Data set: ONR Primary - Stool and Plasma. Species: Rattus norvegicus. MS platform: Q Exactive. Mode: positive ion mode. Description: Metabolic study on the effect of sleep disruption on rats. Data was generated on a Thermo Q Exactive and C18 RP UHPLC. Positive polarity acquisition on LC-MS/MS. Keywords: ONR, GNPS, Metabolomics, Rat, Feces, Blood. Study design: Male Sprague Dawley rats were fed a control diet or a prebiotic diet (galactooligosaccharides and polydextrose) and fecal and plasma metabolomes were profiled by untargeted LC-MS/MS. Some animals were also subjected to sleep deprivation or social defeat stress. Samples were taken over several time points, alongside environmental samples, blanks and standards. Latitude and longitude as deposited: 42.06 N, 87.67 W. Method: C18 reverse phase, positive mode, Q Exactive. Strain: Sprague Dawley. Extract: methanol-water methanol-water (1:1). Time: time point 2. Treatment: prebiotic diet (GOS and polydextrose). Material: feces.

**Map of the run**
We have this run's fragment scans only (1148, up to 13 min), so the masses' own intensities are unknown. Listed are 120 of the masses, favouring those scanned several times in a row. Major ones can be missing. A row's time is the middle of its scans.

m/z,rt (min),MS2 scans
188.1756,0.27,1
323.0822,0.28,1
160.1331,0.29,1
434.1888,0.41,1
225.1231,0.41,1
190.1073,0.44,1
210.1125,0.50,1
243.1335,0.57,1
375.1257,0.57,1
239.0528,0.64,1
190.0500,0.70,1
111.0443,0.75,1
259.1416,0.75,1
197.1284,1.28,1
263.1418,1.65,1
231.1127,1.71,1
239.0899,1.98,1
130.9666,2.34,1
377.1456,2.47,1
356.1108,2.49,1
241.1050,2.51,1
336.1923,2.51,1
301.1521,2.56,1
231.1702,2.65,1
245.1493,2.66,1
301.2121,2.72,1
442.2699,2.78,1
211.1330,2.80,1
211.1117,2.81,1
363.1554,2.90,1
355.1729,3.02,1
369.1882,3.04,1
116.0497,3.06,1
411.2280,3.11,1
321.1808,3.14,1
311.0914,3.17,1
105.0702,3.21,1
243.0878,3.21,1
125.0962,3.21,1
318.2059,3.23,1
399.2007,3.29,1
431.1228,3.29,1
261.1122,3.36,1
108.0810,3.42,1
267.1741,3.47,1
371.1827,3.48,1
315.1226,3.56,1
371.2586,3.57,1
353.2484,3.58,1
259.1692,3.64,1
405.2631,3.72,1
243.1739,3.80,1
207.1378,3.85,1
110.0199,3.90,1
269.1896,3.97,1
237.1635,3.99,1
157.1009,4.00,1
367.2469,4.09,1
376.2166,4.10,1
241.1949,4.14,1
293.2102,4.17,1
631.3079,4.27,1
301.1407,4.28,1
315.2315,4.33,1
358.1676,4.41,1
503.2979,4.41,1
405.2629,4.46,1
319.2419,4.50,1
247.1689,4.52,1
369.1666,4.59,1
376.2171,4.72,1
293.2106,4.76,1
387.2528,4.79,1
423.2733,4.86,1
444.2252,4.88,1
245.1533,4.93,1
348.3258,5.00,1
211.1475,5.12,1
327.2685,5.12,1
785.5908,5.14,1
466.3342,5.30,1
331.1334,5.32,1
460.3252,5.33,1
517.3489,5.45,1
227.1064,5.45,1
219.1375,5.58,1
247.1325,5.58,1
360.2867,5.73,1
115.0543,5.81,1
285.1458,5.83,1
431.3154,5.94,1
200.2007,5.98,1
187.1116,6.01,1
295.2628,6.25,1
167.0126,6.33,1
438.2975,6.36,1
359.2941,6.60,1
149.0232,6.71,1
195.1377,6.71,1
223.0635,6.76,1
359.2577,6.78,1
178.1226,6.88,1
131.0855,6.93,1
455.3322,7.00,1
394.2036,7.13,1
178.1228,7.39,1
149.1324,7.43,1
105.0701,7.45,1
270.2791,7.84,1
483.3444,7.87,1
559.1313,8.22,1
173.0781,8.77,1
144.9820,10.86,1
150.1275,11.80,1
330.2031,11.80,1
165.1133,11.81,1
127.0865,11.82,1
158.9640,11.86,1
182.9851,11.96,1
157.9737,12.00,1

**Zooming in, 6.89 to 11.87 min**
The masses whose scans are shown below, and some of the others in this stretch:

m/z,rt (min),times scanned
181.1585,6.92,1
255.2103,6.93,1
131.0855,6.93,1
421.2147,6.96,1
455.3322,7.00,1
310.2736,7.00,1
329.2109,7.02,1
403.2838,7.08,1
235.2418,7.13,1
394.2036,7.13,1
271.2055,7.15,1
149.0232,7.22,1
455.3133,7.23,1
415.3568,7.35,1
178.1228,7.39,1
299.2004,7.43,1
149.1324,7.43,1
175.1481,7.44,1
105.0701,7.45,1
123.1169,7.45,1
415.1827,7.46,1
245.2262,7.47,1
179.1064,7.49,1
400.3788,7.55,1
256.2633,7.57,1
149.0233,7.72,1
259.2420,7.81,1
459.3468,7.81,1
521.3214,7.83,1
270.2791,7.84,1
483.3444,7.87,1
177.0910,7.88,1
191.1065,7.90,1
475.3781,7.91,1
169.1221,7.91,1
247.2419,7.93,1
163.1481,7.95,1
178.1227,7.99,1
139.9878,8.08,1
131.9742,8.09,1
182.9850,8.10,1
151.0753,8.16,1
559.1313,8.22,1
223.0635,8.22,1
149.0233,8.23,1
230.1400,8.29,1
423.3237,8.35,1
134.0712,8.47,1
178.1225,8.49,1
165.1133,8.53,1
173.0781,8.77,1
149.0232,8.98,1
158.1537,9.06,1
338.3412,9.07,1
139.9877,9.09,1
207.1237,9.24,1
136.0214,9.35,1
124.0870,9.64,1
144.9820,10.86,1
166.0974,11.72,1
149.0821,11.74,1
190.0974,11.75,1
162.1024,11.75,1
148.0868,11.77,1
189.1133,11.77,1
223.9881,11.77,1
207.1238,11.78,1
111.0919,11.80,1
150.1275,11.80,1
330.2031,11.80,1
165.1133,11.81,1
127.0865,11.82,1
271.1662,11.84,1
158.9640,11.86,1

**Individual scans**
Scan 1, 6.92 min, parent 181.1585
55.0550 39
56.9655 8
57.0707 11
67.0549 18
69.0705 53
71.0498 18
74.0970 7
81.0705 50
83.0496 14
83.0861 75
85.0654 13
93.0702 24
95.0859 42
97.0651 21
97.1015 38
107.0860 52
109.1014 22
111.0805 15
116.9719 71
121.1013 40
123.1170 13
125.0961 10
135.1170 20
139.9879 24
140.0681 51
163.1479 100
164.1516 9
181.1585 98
Composition C12H21O+; not identified further. (p = 1.00).
Peak assignments: 55.0550 C4H7+; 57.0707 C4H9+; 67.0549 C5H7+; 69.0705 C5H9+; 71.0498 C4H7O+; 81.0705 C6H9+; 83.0496 C5H7O+ (C7H14 lost); 83.0861 C6H11+ (C6H10O lost); 85.0654 C5H9O+ (C7H12 lost); 93.0702 C7H9+ (C5H12O lost); 95.0859 C7H11+ (C5H10O lost); 97.0651 C6H9O+ (C6H12 lost); 97.1015 C7H13+ (C5H8O lost); 107.0860 C8H11+ (C4H10O lost); 109.1014 C8H13+ (C4H8O lost); 111.0805 C7H11O+ (C5H10 lost); 121.1013 C9H13+ (C3H8O lost); 123.1170 C9H15+ (C3H6O lost); 125.0961 C8H13O+ (C4H8 lost); 135.1170 C10H15+ (C2H6O lost); 163.1479 C12H19+ (H2O lost); 181.1585 C12H21O+ precursor

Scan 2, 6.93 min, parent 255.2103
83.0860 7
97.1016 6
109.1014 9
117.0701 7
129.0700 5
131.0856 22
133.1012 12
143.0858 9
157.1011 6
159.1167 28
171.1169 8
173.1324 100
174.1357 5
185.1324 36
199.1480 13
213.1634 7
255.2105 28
Composition C19H27+; not identified further. (p = 1.00).
Peak assignments: 83.0860 C6H11+; 97.1016 C7H13+; 109.1014 C8H13+; 117.0701 C9H9+; 129.0700 C10H9+; 131.0856 C10H11+; 133.1012 C10H13+; 143.0858 C11H11+; 157.1011 C12H13+ (C7H14 lost); 159.1167 C12H15+ (C7H12 lost); 171.1169 C13H15+ (C6H12 lost); 173.1324 C13H17+ (C6H10 lost); 185.1324 C14H17+ (C5H10 lost); 199.1480 C15H19+ (C4H8 lost); 213.1634 C16H21+ (C3H6 lost); 255.2105 C19H27+ precursor
Structure candidates, most likely first: 18-Norabieta-8,11,13-trien-4-ol, CC(C)c1ccc2c(c1)CCC1C(C)(O)CCCC21C as [M+H-H2O]+ (0.33); C=C1CCCC2(C)c3ccc(C(C)C)cc3CCC12 as [M+H]+ (0.17); CC1=CCC2(C)c3ccc(C(C)C)cc3CCC2C1 as [M+H]+ (0.04); not listed (0.46)

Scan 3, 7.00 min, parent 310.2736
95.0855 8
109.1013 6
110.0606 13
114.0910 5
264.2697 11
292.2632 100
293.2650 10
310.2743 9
Composition C19H36NO2+; not identified further. (p = 1.00).
Peak assignments: 95.0855 C7H11+; 109.1013 C8H13+; 110.0606 C6H8NO+; 114.0910 C6H12NO+; 264.2697 C18H34N+ (CH2O2 lost); 292.2632 C19H34NO+ (H2O lost); 310.2743 C19H36NO2+ precursor

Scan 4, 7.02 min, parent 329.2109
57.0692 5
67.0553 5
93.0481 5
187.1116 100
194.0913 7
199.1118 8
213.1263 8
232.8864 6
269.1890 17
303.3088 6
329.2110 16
Ion C21H29O3+, likely [M+H]+ of C21H28O3; structure open. (p = 0.96).
Peak assignments: 57.0692 C4H9+; 67.0553 C5H7+; 187.1116 C13H15O+; 199.1118 C14H15O+; 329.2110 C21H29O3+ precursor
Structure candidates for C21H28O3 [M+H]+, most likely first: methyl 7-oxodehydroabietate, COC(=O)C1(C)CCCC2(C)c3ccc(C(C)C)cc3C(=O)CC12 (0.49); COC(=O)C1(C)CCCC2(C)c3cc(O)c(C(C)C)cc3C=CC12 (0.14); C=C(C)c1cc(O)cc2c1CCC1C(C)(C(=O)OC)CCCC21C (0.06); not listed (0.31)

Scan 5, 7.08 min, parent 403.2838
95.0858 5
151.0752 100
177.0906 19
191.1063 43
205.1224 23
Composition C25H39O4+; not identified further. (p = 1.00).
Peak assignments: 95.0858 C7H11+; 151.0752 C9H11O2+; 177.0906 C11H13O2+; 191.1063 C12H15O2+; 205.1224 C13H17O2+

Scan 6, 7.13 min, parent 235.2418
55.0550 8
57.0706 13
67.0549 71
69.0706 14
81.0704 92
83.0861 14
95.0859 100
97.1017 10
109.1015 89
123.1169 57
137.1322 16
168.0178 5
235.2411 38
Composition C17H31+; not identified further. (p = 1.00).
Peak assignments: 55.0550 C4H7+; 57.0706 C4H9+; 67.0549 C5H7+; 69.0706 C5H9+; 81.0704 C6H9+; 83.0861 C6H11+; 95.0859 C7H11+; 97.1017 C7H13+; 109.1015 C8H13+; 123.1169 C9H15+; 137.1322 C10H17+ (C7H14 lost); 235.2411 C17H31+ precursor
Structure candidates, most likely first: heptadeca-8,10-dien-7-ol, CCCCCCC=CC=CC(O)CCCCCC as [M+H-H2O]+ (0.12); heptadeca-9,11-dien-8-ol, CCCCCC=CC=CC(O)CCCCCCC as [M+H-H2O]+ (0.12); heptadeca-7,9-dien-6-ol, CCCCCCCC=CC=CC(O)CCCCC as [M+H-H2O]+ (0.12); 3Z,6Z,9Z-Heptadecatriene, CCC=CCC=CCC=CCCCCCCC as [M+H]+ (0.08); not listed (0.56)

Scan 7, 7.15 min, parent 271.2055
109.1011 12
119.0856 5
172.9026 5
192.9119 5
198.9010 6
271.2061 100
Tentative composition C19H27O+. (p = 0.88).
Peak assignments: 109.1011 C8H13+; 119.0856 C9H11+; 271.2061 C19H27O+ precursor
Structure candidates, most likely first: CC(C=CC=C(C)C=CC1=C(C)CCCC1C)=CC=O as [M+H]+ (0.08); COC1=CCC2=C(CCC3C2CCC2(C)C(O)CCC32)C1 as [M+H-H2O]+ (0.03); not listed (0.89)

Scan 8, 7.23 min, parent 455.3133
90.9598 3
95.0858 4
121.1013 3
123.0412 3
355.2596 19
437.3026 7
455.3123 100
Tentative composition C27H44NaO4+. This scan alone may not settle the call. (p = 0.85).
Peak assignments: 95.0858 C7H11+; 121.1013 C9H13+; 123.0412 C5H8NaO2+; 355.2596 C22H36NaO2+; 437.3026 C27H42NaO3+ (H2O lost); 455.3123 C27H44NaO4+ precursor
Structure candidates for C27H44O4 [M+Na]+, most likely first: CC=C(C)C(=O)OC1CC(C)(C)C2CC=C(C)C(CCCC(C)CC(=O)OC)C2(C)C1 (in silico) (0.07); CC=C(C)C(=O)OC1CC(C)(C)C2CC=C(C)C(CCC(C)CC(=O)OCC)C2(C)C1 (in silico) (0.03); not listed (0.90)

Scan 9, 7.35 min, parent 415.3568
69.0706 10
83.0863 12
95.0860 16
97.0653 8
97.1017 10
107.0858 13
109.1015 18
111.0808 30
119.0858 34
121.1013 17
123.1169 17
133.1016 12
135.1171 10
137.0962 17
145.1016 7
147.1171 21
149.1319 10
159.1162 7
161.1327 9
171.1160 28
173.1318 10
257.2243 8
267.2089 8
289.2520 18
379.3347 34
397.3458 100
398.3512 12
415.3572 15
Ion C28H47O2+, likely [M+H]+ of C28H46O2; structure open. (p = 0.87).
Peak assignments: 69.0706 C5H9+; 83.0863 C6H11+; 95.0860 C7H11+; 97.0653 C6H9O+; 97.1017 C7H13+; 107.0858 C8H11+; 109.1015 C8H13+; 111.0808 C7H11O+; 119.0858 C9H11+; 121.1013 C9H13+; 123.1169 C9H15+; 133.1016 C10H13+; 135.1171 C10H15+; 137.0962 C9H13O+; 145.1016 C11H13+; 147.1171 C11H15+; 149.1319 C11H17+; 159.1162 C12H15+; 161.1327 C12H17+; 171.1160 C13H15+; 173.1318 C13H17+; 289.2520 C20H33O+; 379.3347 C28H43+ (2 H2O lost); 397.3458 C28H45O+ (H2O lost); 415.3572 C28H47O2+ precursor

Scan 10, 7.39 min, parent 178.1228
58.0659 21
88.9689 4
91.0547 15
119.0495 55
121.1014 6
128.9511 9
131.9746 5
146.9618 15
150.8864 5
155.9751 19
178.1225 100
Composition C11H16NO+; not identified further. (p = 1.00).
Peak assignments: 58.0659 C3H8N+; 91.0547 C7H7+ (C4H9NO lost); 119.0495 C8H7O+ (C3H9N lost); 121.1014 C9H13+ (C2H3NO lost); 178.1225 C11H16NO+ precursor
Structure candidates for C11H16NO [M]+, most likely first: (2-formylphenyl)methyl-trimethylazanium, C[N+](C)(C)Cc1ccccc1C=O (0.28); trimethyl(phenacyl)azanium, C[N+](C)(C)CC(=O)c1ccccc1 (0.17); (3-formylphenyl)methyl-trimethylazanium, C[N+](C)(C)Cc1cccc(C=O)c1 (0.11); (4-formylphenyl)methyl-trimethylazanium, C[N+](C)(C)Cc1ccc(C=O)cc1 (0.07); not listed (0.37)

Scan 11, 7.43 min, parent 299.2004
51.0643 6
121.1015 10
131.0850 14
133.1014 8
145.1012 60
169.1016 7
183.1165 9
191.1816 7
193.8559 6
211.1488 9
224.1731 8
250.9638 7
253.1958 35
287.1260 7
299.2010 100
Composition C20H27O2+; not identified further. (p = 0.98).
Peak assignments: 121.1015 C9H13+; 131.0850 C10H11+; 133.1014 C10H13+; 145.1012 C11H13+; 169.1016 C13H13+; 183.1165 C14H15+; 211.1488 C16H19+ (C4H8O2 lost); 253.1958 C19H25+ (CH2O2 lost); 299.2010 C20H27O2+ precursor

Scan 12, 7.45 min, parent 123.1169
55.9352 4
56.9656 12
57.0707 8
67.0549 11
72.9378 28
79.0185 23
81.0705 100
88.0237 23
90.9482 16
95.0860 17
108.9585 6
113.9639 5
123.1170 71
Composition C9H15+; not identified further. (p = 0.98).
Peak assignments: 57.0707 C4H9+ (C5H6 lost); 67.0549 C5H7+ (C4H8 lost); 81.0705 C6H9+ (C3H6 lost); 95.0860 C7H11+ (C2H4 lost); 123.1170 C9H15+ precursor

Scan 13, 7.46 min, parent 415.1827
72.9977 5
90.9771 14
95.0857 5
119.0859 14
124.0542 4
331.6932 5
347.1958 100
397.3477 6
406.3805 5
Fragments with one fitting formula: 119.0859 C9H11+, 95.0857 C7H11+.

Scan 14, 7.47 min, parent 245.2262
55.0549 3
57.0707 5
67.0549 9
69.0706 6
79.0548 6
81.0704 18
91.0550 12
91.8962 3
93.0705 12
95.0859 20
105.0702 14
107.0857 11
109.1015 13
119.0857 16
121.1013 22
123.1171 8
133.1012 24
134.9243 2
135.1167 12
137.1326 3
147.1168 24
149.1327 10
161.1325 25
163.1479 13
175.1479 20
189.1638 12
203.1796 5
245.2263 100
Composition C18H29+; not identified further. (p = 1.00).
Peak assignments: 55.0549 C4H7+; 57.0707 C4H9+; 67.0549 C5H7+; 69.0706 C5H9+; 79.0548 C6H7+; 81.0704 C6H9+; 91.0550 C7H7+; 93.0705 C7H9+; 95.0859 C7H11+; 105.0702 C8H9+; 107.0857 C8H11+; 109.1015 C8H13+; 119.0857 C9H11+; 121.1013 C9H13+; 123.1171 C9H15+; 133.1012 C10H13+; 135.1167 C10H15+; 137.1326 C10H17+; 147.1168 C11H15+ (C7H14 lost); 149.1327 C11H17+ (C7H12 lost); 161.1325 C12H17+ (C6H12 lost); 163.1479 C12H19+ (C6H10 lost); 175.1479 C13H19+ (C5H10 lost); 189.1638 C14H21+ (C4H8 lost); 203.1796 C15H23+ (C3H6 lost); 245.2263 C18H29+ precursor

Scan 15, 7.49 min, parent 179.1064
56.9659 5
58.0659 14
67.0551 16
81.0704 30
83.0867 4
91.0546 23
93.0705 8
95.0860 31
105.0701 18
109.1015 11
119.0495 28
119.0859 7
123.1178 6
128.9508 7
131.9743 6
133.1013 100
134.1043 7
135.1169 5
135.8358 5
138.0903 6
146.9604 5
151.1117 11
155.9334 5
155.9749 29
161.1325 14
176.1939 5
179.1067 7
Ion C11H15O2+, likely [M+H]+ of C11H14O2; structure open. (p = 0.97).
Peak assignments: 67.0551 C5H7+; 81.0704 C6H9+ (C5H6O2 lost); 91.0546 C7H7+ (C4H8O2 lost); 93.0705 C7H9+ (C4H6O2 lost); 95.0860 C7H11+ (C4H4O2 lost); 105.0701 C8H9+ (C3H6O2 lost); 109.1015 C8H13+ (C3H2O2 lost); 119.0495 C8H7O+ (C3H8O lost); 119.0859 C9H11+ (C2H4O2 lost); 123.1178 C9H15+ (C2O2 lost); 133.1013 C10H13+ (CH2O2 lost); 135.1169 C10H15+ (CO2 lost); 151.1117 C10H15O+ (CO lost); 179.1067 C11H15O2+ precursor

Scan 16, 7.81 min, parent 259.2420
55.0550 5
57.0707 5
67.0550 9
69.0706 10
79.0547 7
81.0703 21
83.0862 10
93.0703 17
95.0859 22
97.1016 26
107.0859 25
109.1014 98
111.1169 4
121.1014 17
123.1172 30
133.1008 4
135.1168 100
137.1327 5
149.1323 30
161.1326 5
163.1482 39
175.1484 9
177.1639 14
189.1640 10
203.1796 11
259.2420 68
Composition C19H31+; not identified further. (p = 1.00).
Peak assignments: 55.0550 C4H7+; 57.0707 C4H9+; 67.0550 C5H7+; 69.0706 C5H9+; 79.0547 C6H7+; 81.0703 C6H9+; 83.0862 C6H11+; 93.0703 C7H9+; 95.0859 C7H11+; 97.1016 C7H13+; 107.0859 C8H11+; 109.1014 C8H13+; 111.1169 C8H15+; 121.1014 C9H13+; 123.1172 C9H15+; 133.1008 C10H13+; 135.1168 C10H15+; 137.1327 C10H17+; 149.1323 C11H17+; 161.1326 C12H17+ (C7H14 lost); 163.1482 C12H19+ (C7H12 lost); 175.1484 C13H19+ (C6H12 lost); 177.1639 C13H21+ (C6H10 lost); 189.1640 C14H21+ (C5H10 lost); 203.1796 C15H23+ (C4H8 lost); 259.2420 C19H31+ precursor

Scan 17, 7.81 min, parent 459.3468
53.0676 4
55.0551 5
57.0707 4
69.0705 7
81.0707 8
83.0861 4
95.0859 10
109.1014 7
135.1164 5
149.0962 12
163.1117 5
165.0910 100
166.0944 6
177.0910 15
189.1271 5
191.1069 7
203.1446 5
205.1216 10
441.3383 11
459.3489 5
Composition C29H47O4+; not identified further. (p = 1.00).
Peak assignments: 55.0551 C4H7+; 57.0707 C4H9+; 69.0705 C5H9+; 81.0707 C6H9+; 83.0861 C6H11+; 95.0859 C7H11+; 109.1014 C8H13+; 135.1164 C10H15+; 149.0962 C10H13O+; 163.1117 C11H15O+; 165.0910 C10H13O2+; 177.0910 C11H13O2+; 189.1271 C13H17O+; 191.1069 C12H15O2+; 205.1216 C13H17O2+; 441.3383 C29H45O3+ (H2O lost); 459.3489 C29H47O4+ precursor

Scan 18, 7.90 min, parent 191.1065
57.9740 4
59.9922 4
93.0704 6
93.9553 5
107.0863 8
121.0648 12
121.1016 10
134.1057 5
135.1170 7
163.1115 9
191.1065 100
Composition C12H15O2+; not identified further. (p = 0.97).
Peak assignments: 93.0704 C7H9+ (C5H6O2 lost); 107.0863 C8H11+ (C4H4O2 lost); 121.0648 C8H9O+ (C4H6O lost); 121.1016 C9H13+ (C3H2O2 lost); 135.1170 C10H15+ (C2O2 lost); 163.1115 C11H15O+ (CO lost); 191.1065 C12H15O2+ precursor
Structure candidates for C12H14O2 [M+H]+, most likely first: O=CC1=CC2CCCC2C2CC12C=O (0.17); 3,4,6,7-tetramethyl-3H-1-benzofuran-2-one, Cc1cc(C)c2c(c1C)OC(=O)C2C (0.04); 3-methyl-3-propan-2-yl-1-benzofuran-2-one, CC(C)C1(C)C(=O)Oc2ccccc21 (0.03); not listed (0.76)

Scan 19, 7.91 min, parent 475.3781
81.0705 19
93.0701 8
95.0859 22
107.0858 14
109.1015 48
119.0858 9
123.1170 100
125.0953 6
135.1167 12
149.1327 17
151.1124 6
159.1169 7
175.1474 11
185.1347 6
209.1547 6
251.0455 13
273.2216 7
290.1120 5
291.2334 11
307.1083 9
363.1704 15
Composition C30H51O4+; not identified further. (p = 0.98).
Peak assignments: 81.0705 C6H9+; 93.0701 C7H9+; 95.0859 C7H11+; 107.0858 C8H11+; 109.1015 C8H13+; 119.0858 C9H11+; 123.1170 C9H15+; 125.0953 C8H13O+; 135.1167 C10H15+; 149.1327 C11H17+; 151.1124 C10H15O+; 159.1169 C12H15+; 175.1474 C13H19+; 273.2216 C19H29O+

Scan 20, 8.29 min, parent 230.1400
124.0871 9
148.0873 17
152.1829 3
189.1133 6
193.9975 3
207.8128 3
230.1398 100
Composition C12H16N5+; not identified further. (p = 1.00).
Peak assignments: 124.0871 C6H10N3+; 148.0873 C8H10N3+ (C4H6N2 lost); 189.1133 C10H13N4+ (C2H3N lost); 230.1398 C12H16N5+ precursor

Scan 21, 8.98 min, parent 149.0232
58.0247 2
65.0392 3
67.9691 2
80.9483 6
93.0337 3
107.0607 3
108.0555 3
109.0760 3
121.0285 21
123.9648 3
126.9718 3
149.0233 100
Composition C8H5O3+; not identified further. (p = 0.99).
Peak assignments: 65.0392 C5H5+ (C3O3 lost); 93.0337 C6H5O+ (C2O2 lost); 121.0285 C7H5O2+ (CO lost); 149.0233 C8H5O3+ precursor

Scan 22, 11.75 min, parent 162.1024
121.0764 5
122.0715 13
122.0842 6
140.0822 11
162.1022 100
Composition C9H12N3+; not identified further. (p = 0.99).
Peak assignments: 121.0764 C7H9N2+ (C2H3N lost); 122.0715 C6H8N3+ (C3H4 lost); 122.0842 C7H10N2+•; 162.1022 C9H12N3+ precursor

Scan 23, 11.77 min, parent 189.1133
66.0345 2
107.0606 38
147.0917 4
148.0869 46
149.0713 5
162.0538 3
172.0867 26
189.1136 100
Composition C10H13N4+; not identified further. (p = 0.99).
Peak assignments: 66.0345 C4H4N+; 107.0606 C6H7N2+ (C4H6N2 lost); 147.0917 C9H11N2+ (CH2N2 lost); 148.0869 C8H10N3+ (C2H3N lost); 172.0867 C10H10N3+ (NH3 lost); 189.1136 C10H13N4+ precursor

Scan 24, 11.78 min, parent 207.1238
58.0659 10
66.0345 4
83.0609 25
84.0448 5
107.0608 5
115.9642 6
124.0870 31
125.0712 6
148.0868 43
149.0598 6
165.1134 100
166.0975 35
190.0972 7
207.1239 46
Composition C10H15N4O+; not identified further. (p = 1.00).
Peak assignments: 58.0659 C3H8N+; 66.0345 C4H4N+; 83.0609 C4H7N2+; 84.0448 C4H6NO+; 107.0608 C6H7N2+; 124.0870 C6H10N3+ (C4H5NO lost); 125.0712 C6H9N2O+ (C4H6N2 lost); 148.0868 C8H10N3+ (C2H5NO lost); 165.1134 C8H13N4+ (C2H2O lost); 166.0975 C8H12N3O+ (C2H3N lost); 190.0972 C10H12N3O+ (NH3 lost); 207.1239 C10H15N4O+ precursor

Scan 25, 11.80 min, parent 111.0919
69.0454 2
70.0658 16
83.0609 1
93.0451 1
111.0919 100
Composition C6H11N2+; not identified further. (p = 1.00).
Peak assignments: 69.0454 C3H5N2+ (C3H6 lost); 70.0658 C4H8N+ (C2H3N lost); 83.0609 C4H7N2+ (C2H4 lost); 111.0919 C6H11N2+ precursor

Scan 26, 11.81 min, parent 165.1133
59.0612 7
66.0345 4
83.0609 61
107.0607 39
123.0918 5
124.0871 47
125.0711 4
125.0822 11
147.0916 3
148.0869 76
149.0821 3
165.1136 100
Composition C8H13N4+; not identified further. (p = 1.00).
Peak assignments: 59.0612 C2H7N2+; 66.0345 C4H4N+ (C4H9N3 lost); 83.0609 C4H7N2+ (C4H6N2 lost); 107.0607 C6H7N2+ (C2H6N2 lost); 123.0918 C7H11N2+ (CH2N2 lost); 124.0871 C6H10N3+ (C2H3N lost); 125.0822 C5H9N4+ (C3H4 lost); 148.0869 C8H10N3+ (NH3 lost); 149.0821 C7H9N4+ (CH4 lost); 165.1136 C8H13N4+ precursor

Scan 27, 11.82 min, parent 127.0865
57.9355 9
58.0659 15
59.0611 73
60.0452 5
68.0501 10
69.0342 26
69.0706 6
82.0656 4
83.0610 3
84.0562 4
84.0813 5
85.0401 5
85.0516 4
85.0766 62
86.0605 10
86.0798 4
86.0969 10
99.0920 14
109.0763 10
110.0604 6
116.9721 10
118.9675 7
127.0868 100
Ion C6H11N2O+, likely [M+H]+ of C6H10N2O; structure open. (p = 0.91).
Peak assignments: 58.0659 C3H8N+ (C3H3NO lost); 59.0611 C2H7N2+ (C4H4O lost); 60.0452 C2H6NO+ (C4H5N lost); 68.0501 C4H6N+ (C2H5NO lost); 69.0342 C4H5O+ (C2H6N2 lost); 69.0706 C5H9+ (CH2N2O lost); 82.0656 C5H8N+ (CH3NO lost); 83.0610 C4H7N2+ (C2H4O lost); 84.0813 C5H10N+ (HNCO lost); 85.0401 C3H5N2O+ (C3H6 lost); 85.0766 C4H9N2+ (C2H2O lost); 86.0605 C4H8NO+ (C2H3N lost); 99.0920 C5H11N2+ (CO lost); 109.0763 C6H9N2+ (H2O lost); 110.0604 C6H8NO+ (NH3 lost); 127.0868 C6H11N2O+ precursor
Structure candidates for C6H10N2O [M+H]+, most likely first: 2,4-dimethyl-4,5-dihydro-1H-pyrimidin-6-one, CC1=NC(C)CC(=O)N1 (0.45); 2-methyl-1,4,5,6-tetrahydro-1,3-diazepin-7-one, CC1=NCCCC(=O)N1 (0.06); not listed (0.49)

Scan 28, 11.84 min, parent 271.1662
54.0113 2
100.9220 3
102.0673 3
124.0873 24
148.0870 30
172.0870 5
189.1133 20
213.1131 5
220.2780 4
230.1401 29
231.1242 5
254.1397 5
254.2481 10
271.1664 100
Composition C14H19N6+; not identified further. Another ion of the same compound would help confirm this. (p = 0.98).
Peak assignments: 124.0873 C6H10N3+; 148.0870 C8H10N3+; 172.0870 C10H10N3+ (C4H9N3 lost); 189.1133 C10H13N4+ (C4H6N2 lost); 213.1131 C12H13N4+ (C2H6N2 lost); 230.1401 C12H16N5+ (C2H3N lost); 254.1397 C14H16N5+ (NH3 lost); 271.1664 C14H19N6+ precursor

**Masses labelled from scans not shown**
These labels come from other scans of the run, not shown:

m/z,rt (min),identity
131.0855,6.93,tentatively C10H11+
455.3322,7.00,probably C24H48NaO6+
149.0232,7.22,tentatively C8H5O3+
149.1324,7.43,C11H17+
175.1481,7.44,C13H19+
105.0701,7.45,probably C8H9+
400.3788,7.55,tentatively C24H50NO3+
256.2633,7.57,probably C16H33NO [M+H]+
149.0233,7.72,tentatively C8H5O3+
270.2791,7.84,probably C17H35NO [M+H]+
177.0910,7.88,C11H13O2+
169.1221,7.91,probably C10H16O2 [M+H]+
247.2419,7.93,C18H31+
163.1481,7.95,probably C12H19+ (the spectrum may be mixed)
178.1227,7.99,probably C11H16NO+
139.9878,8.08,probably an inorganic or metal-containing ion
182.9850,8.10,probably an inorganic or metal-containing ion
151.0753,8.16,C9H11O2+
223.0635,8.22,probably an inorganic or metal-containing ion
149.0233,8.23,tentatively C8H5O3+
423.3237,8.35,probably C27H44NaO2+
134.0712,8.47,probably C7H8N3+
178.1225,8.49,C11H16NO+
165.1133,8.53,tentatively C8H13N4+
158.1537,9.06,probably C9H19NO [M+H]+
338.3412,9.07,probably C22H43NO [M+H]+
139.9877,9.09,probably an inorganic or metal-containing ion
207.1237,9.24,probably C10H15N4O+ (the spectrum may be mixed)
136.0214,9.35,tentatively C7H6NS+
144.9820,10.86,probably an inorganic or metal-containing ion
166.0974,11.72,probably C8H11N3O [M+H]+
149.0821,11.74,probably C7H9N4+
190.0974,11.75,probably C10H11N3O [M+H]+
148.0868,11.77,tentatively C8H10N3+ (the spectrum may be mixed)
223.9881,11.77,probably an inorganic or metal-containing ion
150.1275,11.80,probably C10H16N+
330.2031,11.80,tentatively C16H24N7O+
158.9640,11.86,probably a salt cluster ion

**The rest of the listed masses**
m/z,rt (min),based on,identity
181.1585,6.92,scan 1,C12H21O+
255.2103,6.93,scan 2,C19H27+
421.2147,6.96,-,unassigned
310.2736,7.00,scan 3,C19H36NO2+
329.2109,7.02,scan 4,probably C21H28O3 [M+H]+
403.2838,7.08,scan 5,C25H39O4+
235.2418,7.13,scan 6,C17H31+
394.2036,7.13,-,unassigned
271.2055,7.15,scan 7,tentatively C19H27O+
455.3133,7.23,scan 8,tentatively C27H44NaO4+
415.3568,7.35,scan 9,probably C28H46O2 [M+H]+
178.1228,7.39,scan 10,C11H16NO+
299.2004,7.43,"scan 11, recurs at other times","C20H27O2+ (perhaps background, or a peak's tail)"
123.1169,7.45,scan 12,C9H15+
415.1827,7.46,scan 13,unassigned
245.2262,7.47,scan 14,C18H29+
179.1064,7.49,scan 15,probably C11H14O2 [M+H]+
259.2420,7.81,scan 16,C19H31+
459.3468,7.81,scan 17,C29H47O4+
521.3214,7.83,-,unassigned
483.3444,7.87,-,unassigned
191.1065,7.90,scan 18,C12H15O2+
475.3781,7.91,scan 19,C30H51O4+
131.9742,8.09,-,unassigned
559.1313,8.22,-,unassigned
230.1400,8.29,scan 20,C12H16N5+
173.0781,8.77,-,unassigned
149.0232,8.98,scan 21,C8H5O3+
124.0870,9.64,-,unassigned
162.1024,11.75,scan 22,C9H12N3+
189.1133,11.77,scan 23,C10H13N4+
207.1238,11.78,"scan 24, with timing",probably [M+NH4]+ of the molecule that gives 190.0974 (C10H11N3O)
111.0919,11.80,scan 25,C6H11N2+
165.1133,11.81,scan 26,C8H13N4+
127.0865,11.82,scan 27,probably C6H10N2O [M+H]+
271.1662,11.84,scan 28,probably C14H19N6+

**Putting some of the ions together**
- At 11.75 min, 2 masses probably come from one molecule, C10H11N3O: 190.0974 [M+H]+ and 207.1238 [M+NH4]+.